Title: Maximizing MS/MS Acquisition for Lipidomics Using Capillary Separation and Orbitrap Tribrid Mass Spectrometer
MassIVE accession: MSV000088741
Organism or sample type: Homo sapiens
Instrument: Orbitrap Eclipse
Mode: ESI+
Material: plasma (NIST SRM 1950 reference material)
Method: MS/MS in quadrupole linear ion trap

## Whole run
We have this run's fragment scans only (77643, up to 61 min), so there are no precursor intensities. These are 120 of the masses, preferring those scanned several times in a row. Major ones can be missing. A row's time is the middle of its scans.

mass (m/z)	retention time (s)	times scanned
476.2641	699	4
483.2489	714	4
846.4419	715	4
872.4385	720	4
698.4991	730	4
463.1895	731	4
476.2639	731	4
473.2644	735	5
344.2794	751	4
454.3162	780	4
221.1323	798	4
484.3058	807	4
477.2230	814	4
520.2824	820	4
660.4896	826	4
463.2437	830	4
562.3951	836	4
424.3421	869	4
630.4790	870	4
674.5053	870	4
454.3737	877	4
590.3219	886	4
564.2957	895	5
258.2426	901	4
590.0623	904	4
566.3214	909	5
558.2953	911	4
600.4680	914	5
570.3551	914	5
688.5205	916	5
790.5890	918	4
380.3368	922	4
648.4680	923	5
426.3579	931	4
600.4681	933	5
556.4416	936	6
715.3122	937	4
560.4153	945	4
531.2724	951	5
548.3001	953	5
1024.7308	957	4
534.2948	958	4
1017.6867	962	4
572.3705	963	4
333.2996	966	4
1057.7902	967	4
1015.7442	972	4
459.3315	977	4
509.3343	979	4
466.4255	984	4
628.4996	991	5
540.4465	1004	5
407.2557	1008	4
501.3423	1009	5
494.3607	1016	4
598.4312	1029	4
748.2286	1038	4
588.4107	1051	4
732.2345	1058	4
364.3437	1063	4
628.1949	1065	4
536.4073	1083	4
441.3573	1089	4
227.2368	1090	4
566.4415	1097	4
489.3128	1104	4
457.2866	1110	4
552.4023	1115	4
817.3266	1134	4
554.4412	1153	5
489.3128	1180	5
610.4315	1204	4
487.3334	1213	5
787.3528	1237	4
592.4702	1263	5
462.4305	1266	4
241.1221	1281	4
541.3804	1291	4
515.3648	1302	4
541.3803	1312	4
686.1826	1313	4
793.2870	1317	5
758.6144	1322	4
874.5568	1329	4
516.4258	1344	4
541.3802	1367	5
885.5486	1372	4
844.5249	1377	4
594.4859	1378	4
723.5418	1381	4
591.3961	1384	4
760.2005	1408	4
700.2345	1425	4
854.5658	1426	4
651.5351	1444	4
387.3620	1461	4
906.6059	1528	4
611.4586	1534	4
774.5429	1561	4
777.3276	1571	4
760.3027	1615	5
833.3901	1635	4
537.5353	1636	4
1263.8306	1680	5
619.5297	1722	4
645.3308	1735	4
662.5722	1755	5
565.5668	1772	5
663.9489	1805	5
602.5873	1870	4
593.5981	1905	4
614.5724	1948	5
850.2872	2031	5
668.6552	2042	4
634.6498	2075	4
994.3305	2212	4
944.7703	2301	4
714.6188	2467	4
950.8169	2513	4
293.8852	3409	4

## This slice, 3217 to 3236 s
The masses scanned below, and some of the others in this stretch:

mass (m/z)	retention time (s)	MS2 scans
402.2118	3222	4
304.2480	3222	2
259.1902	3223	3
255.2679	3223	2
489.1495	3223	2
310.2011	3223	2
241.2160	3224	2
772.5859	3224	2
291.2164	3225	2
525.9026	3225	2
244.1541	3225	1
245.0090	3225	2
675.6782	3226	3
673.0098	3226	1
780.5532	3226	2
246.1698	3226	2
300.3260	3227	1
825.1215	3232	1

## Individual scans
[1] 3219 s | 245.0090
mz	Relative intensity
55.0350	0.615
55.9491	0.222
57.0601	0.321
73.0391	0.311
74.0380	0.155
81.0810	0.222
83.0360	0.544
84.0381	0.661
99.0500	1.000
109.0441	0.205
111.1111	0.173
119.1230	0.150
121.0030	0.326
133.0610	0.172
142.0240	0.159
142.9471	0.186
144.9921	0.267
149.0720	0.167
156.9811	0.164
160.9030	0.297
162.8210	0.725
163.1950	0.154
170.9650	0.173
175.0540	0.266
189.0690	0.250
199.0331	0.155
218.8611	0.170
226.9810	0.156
Unassigned.

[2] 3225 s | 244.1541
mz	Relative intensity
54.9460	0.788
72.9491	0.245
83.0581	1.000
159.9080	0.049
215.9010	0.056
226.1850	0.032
Tentative composition C12H22NO4+. This scan alone may not settle the call.

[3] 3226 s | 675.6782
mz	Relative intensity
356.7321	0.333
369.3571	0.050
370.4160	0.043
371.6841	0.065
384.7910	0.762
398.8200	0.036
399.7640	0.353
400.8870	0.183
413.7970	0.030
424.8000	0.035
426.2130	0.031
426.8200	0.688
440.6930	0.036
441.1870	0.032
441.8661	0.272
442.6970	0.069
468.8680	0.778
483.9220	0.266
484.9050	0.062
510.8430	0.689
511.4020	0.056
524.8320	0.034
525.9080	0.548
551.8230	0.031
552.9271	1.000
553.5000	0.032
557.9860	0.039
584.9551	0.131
Reads as inorganic or metal-containing ion.

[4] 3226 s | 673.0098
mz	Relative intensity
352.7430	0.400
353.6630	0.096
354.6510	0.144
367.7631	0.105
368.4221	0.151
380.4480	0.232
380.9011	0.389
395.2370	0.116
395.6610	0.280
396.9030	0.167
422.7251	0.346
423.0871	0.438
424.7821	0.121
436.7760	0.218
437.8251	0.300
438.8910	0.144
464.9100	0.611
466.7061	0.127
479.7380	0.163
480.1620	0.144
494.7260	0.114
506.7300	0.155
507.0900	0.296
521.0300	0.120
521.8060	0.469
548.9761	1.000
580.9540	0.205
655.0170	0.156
Reads as inorganic or metal-containing ion.

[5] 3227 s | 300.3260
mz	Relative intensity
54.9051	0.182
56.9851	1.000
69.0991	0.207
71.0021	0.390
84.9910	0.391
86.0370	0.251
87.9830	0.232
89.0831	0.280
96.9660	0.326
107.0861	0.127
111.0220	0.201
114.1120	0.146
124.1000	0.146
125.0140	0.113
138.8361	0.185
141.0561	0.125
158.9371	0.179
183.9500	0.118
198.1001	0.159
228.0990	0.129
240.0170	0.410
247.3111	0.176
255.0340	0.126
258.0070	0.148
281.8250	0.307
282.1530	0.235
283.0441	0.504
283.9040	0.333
Tentative composition C19H42NO+. Some main peaks are unassigned, so the spectrum may be mixed.

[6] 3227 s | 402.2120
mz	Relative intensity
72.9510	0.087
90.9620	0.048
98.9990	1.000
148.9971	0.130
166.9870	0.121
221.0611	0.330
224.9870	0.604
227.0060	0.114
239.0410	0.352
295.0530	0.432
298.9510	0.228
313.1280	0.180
Reads as siloxane background ion. This scan alone may not settle the call.

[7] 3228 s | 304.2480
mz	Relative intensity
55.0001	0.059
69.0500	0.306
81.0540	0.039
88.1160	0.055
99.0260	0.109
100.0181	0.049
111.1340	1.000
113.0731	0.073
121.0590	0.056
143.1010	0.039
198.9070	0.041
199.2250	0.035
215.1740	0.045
Tentative composition C16H34NO4+. This scan alone may not settle the call. Some main peaks are unassigned, so the spectrum may be mixed.

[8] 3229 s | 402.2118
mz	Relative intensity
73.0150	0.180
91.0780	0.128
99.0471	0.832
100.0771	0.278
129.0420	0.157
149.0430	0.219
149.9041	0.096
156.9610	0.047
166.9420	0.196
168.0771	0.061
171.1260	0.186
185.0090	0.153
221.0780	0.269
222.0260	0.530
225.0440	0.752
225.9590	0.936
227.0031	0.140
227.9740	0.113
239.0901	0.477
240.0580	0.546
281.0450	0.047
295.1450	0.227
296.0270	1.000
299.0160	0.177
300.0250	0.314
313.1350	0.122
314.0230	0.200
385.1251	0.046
Reads as siloxane background ion. This scan alone may not settle the call.

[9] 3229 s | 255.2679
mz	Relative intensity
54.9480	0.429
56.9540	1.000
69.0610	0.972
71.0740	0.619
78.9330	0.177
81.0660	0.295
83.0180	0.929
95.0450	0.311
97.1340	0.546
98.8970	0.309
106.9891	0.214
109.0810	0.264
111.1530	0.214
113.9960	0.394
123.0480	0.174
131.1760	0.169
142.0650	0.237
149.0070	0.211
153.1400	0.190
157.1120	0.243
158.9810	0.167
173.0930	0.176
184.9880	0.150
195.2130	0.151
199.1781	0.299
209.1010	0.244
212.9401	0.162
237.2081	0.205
No annotation.

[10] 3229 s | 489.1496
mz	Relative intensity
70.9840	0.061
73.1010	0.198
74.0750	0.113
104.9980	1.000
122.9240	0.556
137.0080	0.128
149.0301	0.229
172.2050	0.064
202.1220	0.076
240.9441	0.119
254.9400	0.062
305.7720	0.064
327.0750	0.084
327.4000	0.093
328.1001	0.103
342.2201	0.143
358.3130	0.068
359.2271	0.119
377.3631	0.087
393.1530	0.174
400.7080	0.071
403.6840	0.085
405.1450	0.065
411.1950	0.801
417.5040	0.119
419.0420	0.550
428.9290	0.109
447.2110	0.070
No confident match or formula.

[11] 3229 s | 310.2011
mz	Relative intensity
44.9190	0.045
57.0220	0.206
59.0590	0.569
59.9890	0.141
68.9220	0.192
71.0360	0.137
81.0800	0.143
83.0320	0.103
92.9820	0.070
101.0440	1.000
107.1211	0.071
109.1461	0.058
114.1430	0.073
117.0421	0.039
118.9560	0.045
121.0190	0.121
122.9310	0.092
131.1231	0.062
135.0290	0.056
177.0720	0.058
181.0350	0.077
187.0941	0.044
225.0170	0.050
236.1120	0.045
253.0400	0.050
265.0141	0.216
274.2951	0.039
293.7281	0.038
Tentative composition C17H28NO4+. Some main peaks are unassigned, so the spectrum may be mixed.

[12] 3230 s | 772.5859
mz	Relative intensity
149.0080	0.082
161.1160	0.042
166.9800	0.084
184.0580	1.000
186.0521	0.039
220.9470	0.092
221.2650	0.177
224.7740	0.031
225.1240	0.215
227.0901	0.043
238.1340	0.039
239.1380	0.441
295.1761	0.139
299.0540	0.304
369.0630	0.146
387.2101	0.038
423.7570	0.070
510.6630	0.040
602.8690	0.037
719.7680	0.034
Tentative composition C43H83NO8P+.

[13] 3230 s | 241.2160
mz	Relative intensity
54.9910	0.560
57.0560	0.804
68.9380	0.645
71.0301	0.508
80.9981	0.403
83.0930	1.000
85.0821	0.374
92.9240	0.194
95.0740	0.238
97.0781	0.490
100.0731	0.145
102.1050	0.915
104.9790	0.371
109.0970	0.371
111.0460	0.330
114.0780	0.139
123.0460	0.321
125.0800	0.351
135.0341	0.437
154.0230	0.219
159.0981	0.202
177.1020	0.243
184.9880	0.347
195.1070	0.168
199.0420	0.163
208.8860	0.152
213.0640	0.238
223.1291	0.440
Tentative composition C15H29O2+. Some main peaks are unassigned, so the spectrum may be mixed.

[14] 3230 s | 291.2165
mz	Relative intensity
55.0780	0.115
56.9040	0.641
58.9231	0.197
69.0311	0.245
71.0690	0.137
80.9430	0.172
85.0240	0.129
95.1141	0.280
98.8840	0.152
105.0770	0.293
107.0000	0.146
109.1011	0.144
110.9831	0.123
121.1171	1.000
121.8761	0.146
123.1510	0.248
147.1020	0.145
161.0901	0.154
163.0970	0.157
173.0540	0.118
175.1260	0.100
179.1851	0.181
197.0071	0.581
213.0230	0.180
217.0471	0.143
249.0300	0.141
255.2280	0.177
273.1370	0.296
Not annotated.

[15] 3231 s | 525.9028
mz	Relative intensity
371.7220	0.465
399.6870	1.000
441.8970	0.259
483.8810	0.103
Reads as inorganic or metal-containing ion.

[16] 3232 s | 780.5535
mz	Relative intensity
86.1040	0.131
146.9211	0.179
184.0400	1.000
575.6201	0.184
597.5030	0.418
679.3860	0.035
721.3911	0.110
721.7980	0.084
Tentative composition C44H79NO8P+.

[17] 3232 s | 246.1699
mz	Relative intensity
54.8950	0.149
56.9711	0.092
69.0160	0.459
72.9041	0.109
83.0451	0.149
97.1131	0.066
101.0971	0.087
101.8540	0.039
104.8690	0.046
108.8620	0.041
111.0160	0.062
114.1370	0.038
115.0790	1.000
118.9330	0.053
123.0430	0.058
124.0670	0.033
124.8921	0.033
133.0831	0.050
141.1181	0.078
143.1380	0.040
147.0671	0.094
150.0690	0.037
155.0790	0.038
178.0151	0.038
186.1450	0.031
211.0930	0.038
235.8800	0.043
Tentative composition C12H24NO4+. Some main peaks are unassigned, so the spectrum may be mixed.

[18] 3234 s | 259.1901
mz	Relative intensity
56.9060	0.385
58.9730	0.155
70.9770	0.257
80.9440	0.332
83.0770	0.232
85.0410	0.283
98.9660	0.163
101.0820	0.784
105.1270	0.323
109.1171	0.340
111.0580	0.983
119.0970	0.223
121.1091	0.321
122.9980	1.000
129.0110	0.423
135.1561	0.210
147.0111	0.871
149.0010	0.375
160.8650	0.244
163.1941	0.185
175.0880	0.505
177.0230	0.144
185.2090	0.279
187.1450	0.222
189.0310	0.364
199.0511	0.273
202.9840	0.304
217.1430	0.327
Neutral losses: C3H6 to 217.1430.

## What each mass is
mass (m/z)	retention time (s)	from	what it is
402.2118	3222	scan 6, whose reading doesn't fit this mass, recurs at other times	no label (perhaps background, or a peak's tail)
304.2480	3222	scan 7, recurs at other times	tentatively C16H34NO4+ (the spectrum may be mixed) (perhaps background, or a peak's tail)
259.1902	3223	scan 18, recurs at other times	no label (perhaps background, or a peak's tail)
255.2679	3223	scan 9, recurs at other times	no label (perhaps background, or a peak's tail)
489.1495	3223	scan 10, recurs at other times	no label (perhaps background, or a peak's tail)
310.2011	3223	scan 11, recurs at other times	tentatively C17H28NO4+ (the spectrum may be mixed) (perhaps background, or a peak's tail)
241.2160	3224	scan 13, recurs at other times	tentatively C15H29O2+ (the spectrum may be mixed) (perhaps background, or a peak's tail)
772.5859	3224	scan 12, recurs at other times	tentatively C43H83NO8P+ (perhaps background, or a peak's tail)
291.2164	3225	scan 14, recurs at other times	no label (perhaps background, or a peak's tail)
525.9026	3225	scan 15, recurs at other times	probably an inorganic or metal-containing ion (perhaps background, or a peak's tail)
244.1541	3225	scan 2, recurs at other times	tentatively C12H22NO4+ (perhaps background, or a peak's tail)
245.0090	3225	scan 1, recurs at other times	no label (perhaps background, or a peak's tail)
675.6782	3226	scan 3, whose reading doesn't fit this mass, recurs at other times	no label (perhaps background, or a peak's tail)
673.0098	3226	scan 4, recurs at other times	probably an inorganic or metal-containing ion (perhaps background, or a peak's tail)
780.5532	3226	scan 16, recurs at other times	tentatively C44H79NO8P+ (perhaps background, or a peak's tail)
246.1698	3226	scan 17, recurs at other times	tentatively C12H24NO4+ (the spectrum may be mixed) (perhaps background, or a peak's tail)
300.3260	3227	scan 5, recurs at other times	tentatively C19H42NO+ (the spectrum may be mixed) (perhaps background, or a peak's tail)
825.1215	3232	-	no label